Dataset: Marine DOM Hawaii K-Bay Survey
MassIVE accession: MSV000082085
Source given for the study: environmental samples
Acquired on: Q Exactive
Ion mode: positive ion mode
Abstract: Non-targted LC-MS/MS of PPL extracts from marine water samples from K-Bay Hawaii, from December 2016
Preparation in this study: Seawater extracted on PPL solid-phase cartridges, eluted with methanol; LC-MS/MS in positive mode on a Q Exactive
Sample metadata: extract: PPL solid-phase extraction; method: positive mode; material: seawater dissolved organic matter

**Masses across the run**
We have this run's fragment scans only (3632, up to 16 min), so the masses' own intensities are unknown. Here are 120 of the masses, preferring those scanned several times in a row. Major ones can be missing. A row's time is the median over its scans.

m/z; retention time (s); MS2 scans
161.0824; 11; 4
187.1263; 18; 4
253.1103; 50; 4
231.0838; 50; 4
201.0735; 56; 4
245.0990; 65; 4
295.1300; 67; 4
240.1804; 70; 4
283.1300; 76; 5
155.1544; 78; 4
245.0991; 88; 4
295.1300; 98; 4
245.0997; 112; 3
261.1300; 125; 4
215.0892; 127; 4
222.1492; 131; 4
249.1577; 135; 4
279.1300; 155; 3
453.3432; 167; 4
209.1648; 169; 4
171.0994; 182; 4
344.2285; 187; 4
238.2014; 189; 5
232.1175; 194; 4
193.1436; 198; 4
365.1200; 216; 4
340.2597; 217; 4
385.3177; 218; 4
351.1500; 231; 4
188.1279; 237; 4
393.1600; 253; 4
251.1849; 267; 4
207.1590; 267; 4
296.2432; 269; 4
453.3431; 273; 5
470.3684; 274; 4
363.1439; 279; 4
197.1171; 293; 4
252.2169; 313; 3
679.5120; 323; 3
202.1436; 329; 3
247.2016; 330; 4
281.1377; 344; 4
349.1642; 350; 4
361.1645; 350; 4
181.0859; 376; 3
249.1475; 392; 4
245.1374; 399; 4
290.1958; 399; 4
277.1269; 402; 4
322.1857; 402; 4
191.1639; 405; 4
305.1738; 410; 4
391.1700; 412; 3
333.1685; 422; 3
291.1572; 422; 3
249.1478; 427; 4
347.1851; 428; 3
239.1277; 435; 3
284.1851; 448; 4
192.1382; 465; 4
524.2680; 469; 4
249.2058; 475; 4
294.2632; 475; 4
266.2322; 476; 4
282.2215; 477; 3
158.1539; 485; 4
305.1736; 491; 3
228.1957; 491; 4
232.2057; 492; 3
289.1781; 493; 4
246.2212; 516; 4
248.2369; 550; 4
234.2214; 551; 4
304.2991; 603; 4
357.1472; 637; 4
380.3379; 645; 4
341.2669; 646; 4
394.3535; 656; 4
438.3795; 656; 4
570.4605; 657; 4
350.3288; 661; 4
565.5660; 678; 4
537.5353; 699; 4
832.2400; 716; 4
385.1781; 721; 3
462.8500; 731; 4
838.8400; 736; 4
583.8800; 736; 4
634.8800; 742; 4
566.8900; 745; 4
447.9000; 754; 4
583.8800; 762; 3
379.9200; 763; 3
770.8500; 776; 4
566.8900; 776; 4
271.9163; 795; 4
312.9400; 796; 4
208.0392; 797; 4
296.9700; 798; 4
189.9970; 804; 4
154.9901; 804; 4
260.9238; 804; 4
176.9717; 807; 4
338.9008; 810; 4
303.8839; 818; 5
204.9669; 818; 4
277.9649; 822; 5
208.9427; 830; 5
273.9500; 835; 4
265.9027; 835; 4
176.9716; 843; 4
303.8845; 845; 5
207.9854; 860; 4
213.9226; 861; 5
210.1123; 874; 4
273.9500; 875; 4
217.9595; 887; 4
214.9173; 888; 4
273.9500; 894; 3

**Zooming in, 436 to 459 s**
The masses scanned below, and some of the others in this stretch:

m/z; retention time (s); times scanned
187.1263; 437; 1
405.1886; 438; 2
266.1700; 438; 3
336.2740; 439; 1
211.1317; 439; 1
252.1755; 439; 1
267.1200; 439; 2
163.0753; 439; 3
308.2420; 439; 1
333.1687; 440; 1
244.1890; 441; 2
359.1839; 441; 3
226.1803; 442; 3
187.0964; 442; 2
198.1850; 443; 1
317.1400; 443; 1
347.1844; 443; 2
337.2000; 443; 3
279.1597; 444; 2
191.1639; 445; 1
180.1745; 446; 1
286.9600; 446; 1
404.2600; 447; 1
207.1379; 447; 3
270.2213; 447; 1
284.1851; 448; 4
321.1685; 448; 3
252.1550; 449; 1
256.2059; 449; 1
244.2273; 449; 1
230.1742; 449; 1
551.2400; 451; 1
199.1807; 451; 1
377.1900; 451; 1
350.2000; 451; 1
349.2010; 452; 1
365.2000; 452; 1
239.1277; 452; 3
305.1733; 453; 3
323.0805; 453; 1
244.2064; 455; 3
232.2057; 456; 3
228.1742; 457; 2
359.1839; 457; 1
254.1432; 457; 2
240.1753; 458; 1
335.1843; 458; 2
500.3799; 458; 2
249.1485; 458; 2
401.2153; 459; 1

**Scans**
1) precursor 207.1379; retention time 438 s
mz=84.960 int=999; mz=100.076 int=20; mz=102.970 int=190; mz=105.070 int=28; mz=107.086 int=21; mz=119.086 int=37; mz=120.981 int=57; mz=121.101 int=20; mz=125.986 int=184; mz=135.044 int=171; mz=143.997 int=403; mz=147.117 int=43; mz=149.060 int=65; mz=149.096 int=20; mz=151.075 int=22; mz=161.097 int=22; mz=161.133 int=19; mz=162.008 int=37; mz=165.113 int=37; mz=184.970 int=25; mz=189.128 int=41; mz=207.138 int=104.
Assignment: Composition C13H19O2+; not identified further. A better scan would help confirm this. Much of the strong signal is not assigned to this ion.

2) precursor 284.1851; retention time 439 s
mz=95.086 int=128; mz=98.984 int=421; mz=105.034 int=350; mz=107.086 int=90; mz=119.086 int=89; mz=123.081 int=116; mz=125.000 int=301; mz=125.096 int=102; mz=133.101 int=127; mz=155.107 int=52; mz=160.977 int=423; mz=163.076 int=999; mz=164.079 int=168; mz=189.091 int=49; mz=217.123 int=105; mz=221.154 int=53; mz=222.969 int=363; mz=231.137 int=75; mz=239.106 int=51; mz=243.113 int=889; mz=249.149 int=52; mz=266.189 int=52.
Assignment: Tentative composition C15H26NO4+. Much of the strong signal is not assigned to this ion.

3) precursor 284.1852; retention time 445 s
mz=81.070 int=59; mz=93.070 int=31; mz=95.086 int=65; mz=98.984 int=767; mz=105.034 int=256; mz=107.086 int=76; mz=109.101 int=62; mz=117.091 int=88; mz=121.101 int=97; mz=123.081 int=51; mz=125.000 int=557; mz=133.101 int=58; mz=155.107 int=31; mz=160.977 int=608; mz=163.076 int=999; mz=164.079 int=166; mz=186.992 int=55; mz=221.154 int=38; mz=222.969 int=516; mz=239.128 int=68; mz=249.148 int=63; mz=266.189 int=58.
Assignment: Tentative composition C15H26NO4+. Much of the strong signal is not assigned to this ion.

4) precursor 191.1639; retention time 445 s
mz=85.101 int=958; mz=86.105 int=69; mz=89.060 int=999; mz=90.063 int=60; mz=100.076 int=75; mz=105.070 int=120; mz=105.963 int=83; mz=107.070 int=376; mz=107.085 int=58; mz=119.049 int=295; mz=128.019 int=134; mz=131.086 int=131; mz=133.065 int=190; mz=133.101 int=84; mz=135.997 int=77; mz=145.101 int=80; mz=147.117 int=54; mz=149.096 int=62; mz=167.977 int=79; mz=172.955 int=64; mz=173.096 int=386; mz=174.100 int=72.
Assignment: Likely formula C10H22O3 ([M+H]+, ion C10H23O3+).
Chance of each structure for C10H22O3 [M+H]+: 2-[2-(Hexyloxy)ethoxy]ethanol, CCCCCCOCCOCCO, p=28% | 2-[2-(3-methylpentoxy)ethoxy]ethanol, CCC(C)CCOCCOCCO, p=4% | other, p=68%
Annotated peaks: 85.101: C6H13+ | 89.060: C4H9O2+ | 107.070: C4H11O3+ loss of C6H12 | 107.085: C8H11+

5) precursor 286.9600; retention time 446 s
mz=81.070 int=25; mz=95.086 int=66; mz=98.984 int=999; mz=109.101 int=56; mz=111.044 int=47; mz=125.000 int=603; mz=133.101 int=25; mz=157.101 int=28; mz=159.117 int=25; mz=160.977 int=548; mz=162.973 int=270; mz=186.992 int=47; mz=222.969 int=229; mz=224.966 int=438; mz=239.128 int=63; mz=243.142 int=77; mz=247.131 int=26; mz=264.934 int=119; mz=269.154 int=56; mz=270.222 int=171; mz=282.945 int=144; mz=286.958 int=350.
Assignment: No confident formula. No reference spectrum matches.

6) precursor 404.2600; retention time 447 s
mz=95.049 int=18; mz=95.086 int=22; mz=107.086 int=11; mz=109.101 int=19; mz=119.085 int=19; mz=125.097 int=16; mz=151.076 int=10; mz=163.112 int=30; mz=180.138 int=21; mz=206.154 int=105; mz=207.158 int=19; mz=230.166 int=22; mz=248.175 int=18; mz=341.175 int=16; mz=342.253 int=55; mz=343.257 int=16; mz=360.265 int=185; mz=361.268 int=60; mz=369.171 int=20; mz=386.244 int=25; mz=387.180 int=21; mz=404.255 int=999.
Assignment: By mass alone: 125.097 C8H13O+, 119.085 C9H11+, 109.101 C8H13+, 107.086 C8H11+, 95.086 C7H11+. No confident formula. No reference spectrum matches.

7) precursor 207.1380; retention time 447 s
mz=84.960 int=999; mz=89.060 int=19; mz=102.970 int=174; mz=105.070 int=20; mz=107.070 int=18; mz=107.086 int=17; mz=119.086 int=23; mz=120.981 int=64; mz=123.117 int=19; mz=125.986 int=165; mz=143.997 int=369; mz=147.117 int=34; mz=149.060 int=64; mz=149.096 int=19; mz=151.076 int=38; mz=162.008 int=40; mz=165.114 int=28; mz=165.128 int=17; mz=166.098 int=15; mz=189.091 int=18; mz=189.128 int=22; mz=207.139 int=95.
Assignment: Composition C13H19O2+; not identified further. A better scan would help confirm this. Much of the strong signal is not assigned to this ion.

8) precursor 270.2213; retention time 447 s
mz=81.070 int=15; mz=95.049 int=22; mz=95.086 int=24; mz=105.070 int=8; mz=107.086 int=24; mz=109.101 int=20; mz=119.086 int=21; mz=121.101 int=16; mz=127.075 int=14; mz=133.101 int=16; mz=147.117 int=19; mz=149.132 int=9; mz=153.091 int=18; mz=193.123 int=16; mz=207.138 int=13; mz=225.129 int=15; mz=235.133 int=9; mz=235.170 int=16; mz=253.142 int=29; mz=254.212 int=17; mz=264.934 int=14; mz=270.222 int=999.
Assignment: By mass alone: 149.132 C11H17+, 147.117 C11H15+, 133.101 C10H13+, 121.101 C9H13+, 119.086 C9H11+, 109.101 C8H13+, 107.086 C8H11+, 105.070 C8H9+, 95.086 C7H11+, 81.070 C6H9+. No confident formula. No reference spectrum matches.

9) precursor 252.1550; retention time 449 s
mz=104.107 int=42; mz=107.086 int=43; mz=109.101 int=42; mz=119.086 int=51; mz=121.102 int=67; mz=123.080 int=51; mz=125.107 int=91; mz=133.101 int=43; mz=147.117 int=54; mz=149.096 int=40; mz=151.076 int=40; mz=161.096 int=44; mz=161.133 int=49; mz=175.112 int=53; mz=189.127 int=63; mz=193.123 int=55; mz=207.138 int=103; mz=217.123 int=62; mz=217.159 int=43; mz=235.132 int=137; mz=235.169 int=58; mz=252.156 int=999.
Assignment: Likely formula C12H23NO3 ([M+Na]+, ion C12H23NNaO3+). This ion alone may not settle the call.
Annotated peaks: 104.107: C5H14NO+ | 107.086: C8H11+ | 109.101: C8H13+ | 119.086: C9H11+ | 121.102: C9H13+ | 123.080: C8H11O+ | 133.101: C10H13+ | 147.117: C11H15+ | 149.096: C10H13O+ | 151.076: C9H11O2+ | 161.096: C11H13O+ | 161.133: C12H17+ | 175.112: C12H15O+ | 193.123: C12H17O2+ | 252.156: C12H23NNaO3+ (precursor)

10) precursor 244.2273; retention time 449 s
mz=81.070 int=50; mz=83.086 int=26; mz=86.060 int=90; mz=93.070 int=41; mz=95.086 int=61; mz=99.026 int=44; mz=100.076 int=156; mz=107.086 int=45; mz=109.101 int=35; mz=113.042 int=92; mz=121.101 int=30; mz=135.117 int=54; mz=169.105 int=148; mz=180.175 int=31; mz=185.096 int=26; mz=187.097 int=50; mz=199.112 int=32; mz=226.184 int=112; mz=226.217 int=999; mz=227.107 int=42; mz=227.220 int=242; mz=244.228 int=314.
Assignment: Likely formula C14H29NO2 ([M+H]+, ion C14H30NO2+).
Annotated peaks: 81.070: C6H9+ | 86.060: C4H8NO+ | 93.070: C7H9+ | 95.086: C7H11+ | 100.076: C5H10NO+ | 107.086: C8H11+ | 226.217: C14H28NO+ loss of H2O | 244.228: C14H30NO2+ (precursor)

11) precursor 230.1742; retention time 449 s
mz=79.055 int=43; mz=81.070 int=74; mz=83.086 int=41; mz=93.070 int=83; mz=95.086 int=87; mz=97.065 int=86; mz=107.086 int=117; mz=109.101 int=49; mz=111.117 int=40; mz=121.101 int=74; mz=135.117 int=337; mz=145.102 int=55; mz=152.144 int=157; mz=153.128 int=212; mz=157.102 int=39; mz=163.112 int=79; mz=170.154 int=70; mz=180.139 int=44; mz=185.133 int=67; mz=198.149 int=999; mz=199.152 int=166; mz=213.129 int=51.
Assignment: Comes out with scan 9, and together they fit one molecule, C12H23NO3, as [M+Na]+ there and [M+H]+ here. The ion is then C12H24NO3+.
Annotated peaks: 79.055: C6H7+ | 81.070: C6H9+ | 83.086: C6H11+ | 93.070: C7H9+ | 95.086: C7H11+ | 97.065: C6H9O+ | 107.086: C8H11+ | 109.101: C8H13+ | 121.101: C9H13+ | 135.117: C10H15+ | 145.102: C11H13+ | 152.144: C10H18N+ loss of C2H6O3 | 153.128: C10H17O+ loss of C2H7NO2 | 163.112: C11H15O+ | 170.154: C10H20NO+ loss of C2H4O2 | 180.139: C11H18NO+ | 198.149: C11H20NO2+ loss of CH4O

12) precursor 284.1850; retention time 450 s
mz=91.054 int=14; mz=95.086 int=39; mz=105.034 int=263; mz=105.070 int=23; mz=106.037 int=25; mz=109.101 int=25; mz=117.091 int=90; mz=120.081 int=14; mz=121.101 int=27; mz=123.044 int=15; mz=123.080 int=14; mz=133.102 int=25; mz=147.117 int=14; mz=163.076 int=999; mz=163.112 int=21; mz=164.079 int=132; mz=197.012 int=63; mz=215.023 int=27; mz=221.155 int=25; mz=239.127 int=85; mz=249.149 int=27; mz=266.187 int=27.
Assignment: Tentative composition C15H26NO4+. Much of the strong signal is not assigned to this ion.

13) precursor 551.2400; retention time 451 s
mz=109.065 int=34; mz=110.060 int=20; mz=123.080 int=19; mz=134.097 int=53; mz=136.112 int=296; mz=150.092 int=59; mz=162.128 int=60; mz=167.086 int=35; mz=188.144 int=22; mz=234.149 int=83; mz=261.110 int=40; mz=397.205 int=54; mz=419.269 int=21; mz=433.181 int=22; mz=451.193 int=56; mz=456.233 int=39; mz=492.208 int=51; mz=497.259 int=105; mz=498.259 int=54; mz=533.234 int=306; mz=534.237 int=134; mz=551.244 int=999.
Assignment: By mass alone: 162.128 C11H16N+, 136.112 C9H14N+, 134.097 C9H12N+. No confident formula. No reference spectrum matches.

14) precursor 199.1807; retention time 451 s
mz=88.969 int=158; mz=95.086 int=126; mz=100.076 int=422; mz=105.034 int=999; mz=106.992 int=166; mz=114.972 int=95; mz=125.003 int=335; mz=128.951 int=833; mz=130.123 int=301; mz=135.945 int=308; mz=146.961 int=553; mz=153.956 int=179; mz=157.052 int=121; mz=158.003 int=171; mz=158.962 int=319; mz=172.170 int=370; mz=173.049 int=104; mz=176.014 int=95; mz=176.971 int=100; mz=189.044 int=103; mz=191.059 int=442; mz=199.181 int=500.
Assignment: Likely formula C11H22N2O ([M+H]+, ion C11H23N2O+). Much of the strong signal is not assigned to this ion.

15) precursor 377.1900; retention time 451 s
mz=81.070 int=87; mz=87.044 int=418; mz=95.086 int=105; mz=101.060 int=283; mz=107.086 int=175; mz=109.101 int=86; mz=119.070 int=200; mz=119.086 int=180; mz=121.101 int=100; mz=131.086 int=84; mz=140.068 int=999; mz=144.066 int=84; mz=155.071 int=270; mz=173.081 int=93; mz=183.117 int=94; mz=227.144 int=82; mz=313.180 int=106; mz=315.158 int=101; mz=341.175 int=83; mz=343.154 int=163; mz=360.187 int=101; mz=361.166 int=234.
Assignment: By mass alone: 144.066 C6H10NO3+, 131.086 C10H11+, 121.101 C9H13+, 119.086 C9H11+, 119.070 C5H11O3+, 109.101 C8H13+, 107.086 C8H11+, 95.086 C7H11+, 87.044 C4H7O2+, 81.070 C6H9+. No confident formula. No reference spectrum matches.

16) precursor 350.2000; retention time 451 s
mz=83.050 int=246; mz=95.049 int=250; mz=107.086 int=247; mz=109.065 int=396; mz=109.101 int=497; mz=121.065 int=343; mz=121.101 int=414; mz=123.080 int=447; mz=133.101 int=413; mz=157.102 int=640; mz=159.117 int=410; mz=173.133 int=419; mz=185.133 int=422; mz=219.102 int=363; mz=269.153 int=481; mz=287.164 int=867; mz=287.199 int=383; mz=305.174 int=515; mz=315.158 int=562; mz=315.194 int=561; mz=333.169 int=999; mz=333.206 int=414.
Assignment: By mass alone: 173.133 C13H17+, 159.117 C12H15+, 157.102 C12H13+, 133.101 C10H13+, 121.101 C9H13+, 121.065 C8H9O+, 109.101 C8H13+, 107.086 C8H11+. No confident formula. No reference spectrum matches.

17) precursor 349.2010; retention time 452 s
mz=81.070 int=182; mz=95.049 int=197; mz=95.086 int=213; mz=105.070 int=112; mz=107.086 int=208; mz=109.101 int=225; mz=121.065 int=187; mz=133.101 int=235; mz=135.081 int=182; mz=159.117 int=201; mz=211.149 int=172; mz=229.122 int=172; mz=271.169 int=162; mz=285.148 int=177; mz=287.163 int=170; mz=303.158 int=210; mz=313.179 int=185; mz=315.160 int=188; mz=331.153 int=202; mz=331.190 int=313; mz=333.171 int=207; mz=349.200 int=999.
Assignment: Composition C20H29O5+; not identified further.
Annotated peaks: 81.070: C6H9+ | 95.049: C6H7O+ | 95.086: C7H11+ | 105.070: C8H9+ | 107.086: C8H11+ | 109.101: C8H13+ | 121.065: C8H9O+ | 133.101: C10H13+ | 135.081: C9H11O+ | 159.117: C12H15+ | 211.149: C16H19+ | 229.122: C15H17O2+ | 271.169: C18H23O2+ loss of C2H6O3 | 285.148: C18H21O3+ | 287.163: C18H23O3+ loss of C2H6O2 | 303.158: C18H23O4+ loss of C2H6O | 313.179: C20H25O3+ loss of 2 H2O | 315.160: C19H23O4+ | 331.190: C20H27O4+ loss of H2O | 333.171: C19H25O5+ loss of CH4 | 349.200: C20H29O5+ (precursor)

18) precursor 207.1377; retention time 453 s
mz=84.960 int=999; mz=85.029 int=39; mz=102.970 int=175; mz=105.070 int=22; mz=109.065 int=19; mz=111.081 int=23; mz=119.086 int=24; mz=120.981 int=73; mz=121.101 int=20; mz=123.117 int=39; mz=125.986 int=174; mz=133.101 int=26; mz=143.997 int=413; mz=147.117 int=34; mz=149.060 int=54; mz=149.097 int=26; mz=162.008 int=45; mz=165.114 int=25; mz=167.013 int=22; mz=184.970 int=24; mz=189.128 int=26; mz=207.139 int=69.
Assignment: Tentative composition C13H19O2+. A better scan would help confirm this. Much of the strong signal is not assigned to this ion.

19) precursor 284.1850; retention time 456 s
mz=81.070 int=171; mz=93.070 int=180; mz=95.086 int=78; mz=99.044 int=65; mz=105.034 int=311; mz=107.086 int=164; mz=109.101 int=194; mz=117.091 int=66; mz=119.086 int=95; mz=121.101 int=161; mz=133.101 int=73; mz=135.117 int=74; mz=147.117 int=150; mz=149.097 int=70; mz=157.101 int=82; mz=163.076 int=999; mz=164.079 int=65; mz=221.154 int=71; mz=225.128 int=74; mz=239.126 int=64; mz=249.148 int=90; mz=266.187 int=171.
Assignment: Likely formula C15H22O4 ([M+NH4]+, ion C15H26NO4+).
Annotated peaks: 81.070: C6H9+ | 93.070: C7H9+ | 95.086: C7H11+ | 99.044: C5H7O2+ | 105.034: C7H5O+ | 107.086: C8H11+ | 109.101: C8H13+ | 117.091: C6H13O2+ | 119.086: C9H11+ | 121.101: C9H13+ | 133.101: C10H13+ | 135.117: C10H15+ | 147.117: C11H15+ | 149.097: C10H13O+ | 157.101: C12H13+ | 221.154: C14H21O2+ loss of CH5NO2 | 239.126: C13H19O4+ loss of C2H7N | 249.148: C15H21O3+ loss of H2O + NH3

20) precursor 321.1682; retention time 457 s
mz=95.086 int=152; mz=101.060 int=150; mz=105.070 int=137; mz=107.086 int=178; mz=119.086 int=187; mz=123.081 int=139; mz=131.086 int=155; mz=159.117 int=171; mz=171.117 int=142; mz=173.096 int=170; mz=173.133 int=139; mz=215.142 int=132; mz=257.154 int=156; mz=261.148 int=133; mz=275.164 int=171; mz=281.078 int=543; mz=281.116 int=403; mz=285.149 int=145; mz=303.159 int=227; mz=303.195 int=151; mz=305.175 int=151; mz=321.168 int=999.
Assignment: Tentative composition C18H25O5+.
Annotated peaks: 95.086: C7H11+ | 101.060: C5H9O2+ | 105.070: C8H9+ | 107.086: C8H11+ | 119.086: C9H11+ | 123.081: C8H11O+ | 131.086: C10H11+ | 159.117: C12H15+ | 171.117: C13H15+ | 173.096: C12H13O+ | 173.133: C13H17+ | 215.142: C15H19O+ | 257.154: C17H21O2+ loss of CH2O2 + H2O | 261.148: C16H21O3+ loss of C2H4O2 | 275.164: C17H23O3+ loss of CH2O2 | 285.149: C18H21O3+ loss of 2 H2O | 303.159: C18H23O4+ loss of H2O | 321.168: C18H25O5+ (precursor)

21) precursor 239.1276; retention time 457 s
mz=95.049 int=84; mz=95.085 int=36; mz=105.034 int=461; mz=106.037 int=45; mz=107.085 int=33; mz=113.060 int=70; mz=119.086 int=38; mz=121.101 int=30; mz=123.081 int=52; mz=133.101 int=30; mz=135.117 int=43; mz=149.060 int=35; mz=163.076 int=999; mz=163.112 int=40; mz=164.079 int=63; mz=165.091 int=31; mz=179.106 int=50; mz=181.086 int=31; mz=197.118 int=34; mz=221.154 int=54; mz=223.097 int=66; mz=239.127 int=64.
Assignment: Likely formula C13H18O4 ([M+H]+, ion C13H19O4+).
Annotated peaks: 95.049: C6H7O+ | 105.034: C7H5O+ | 113.060: C6H9O2+ | 123.081: C8H11O+ | 135.117: C10H15+ | 163.076: C10H11O2+ loss of C3H8O2 | 163.112: C11H15O+ loss of C2H4O3 | 179.106: C11H15O2+ loss of C2H4O2 | 223.097: C12H15O4+ loss of CH4 | 239.127: C13H19O4+ (precursor)

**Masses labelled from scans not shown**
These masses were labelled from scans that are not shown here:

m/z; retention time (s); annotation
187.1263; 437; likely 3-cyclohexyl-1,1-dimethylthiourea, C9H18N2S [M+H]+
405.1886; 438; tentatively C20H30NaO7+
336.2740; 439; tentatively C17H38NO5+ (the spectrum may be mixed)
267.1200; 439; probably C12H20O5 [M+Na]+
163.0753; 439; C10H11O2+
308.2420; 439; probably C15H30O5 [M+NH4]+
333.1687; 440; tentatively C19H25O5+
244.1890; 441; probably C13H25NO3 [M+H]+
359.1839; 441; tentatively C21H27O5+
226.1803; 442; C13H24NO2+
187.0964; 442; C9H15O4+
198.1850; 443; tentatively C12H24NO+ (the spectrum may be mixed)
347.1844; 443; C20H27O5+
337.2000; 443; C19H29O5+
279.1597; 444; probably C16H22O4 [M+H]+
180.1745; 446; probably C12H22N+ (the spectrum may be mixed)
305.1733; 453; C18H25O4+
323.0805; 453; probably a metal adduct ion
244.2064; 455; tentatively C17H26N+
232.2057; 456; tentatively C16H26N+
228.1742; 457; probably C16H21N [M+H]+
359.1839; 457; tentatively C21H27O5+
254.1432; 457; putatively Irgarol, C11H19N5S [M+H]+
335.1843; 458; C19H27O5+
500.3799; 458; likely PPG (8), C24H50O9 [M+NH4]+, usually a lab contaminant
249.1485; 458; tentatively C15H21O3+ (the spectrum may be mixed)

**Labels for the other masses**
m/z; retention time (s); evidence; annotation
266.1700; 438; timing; probably [M+Na]+ of the molecule that gives 244.1890 (C13H25NO3)
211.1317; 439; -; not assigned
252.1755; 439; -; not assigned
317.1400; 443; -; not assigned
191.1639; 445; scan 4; probably C10H22O3 [M+H]+
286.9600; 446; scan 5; not assigned
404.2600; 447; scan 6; not assigned
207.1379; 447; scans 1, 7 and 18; probably C13H19O2+ (the spectrum may be mixed)
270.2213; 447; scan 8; not assigned
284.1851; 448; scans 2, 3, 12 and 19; probably C15H22O4 [M+NH4]+
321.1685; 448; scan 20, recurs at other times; tentatively C18H25O5+ (perhaps background, or a peak's tail)
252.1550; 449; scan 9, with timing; probably [M+Na]+ of the molecule that gives 230.1742 (C12H23NO3)
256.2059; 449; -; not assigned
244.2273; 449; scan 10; probably C14H29NO2 [M+H]+
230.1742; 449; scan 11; probably C12H23NO3 [M+H]+
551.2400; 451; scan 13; not assigned
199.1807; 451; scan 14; probably C11H22N2O [M+H]+ (the spectrum may be mixed)
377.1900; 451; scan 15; not assigned
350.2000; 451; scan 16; not assigned
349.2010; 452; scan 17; C20H29O5+
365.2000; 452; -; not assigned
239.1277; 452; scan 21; probably C13H18O4 [M+H]+
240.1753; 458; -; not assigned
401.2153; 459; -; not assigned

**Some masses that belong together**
- At 441 s, 2 masses probably come from one molecule, C13H25NO3: 244.1890 [M+H]+ and 266.1700 [M+Na]+.
- At 449 s, 2 masses probably come from one molecule, C12H23NO3: 230.1742 [M+H]+ and 252.1550 [M+Na]+.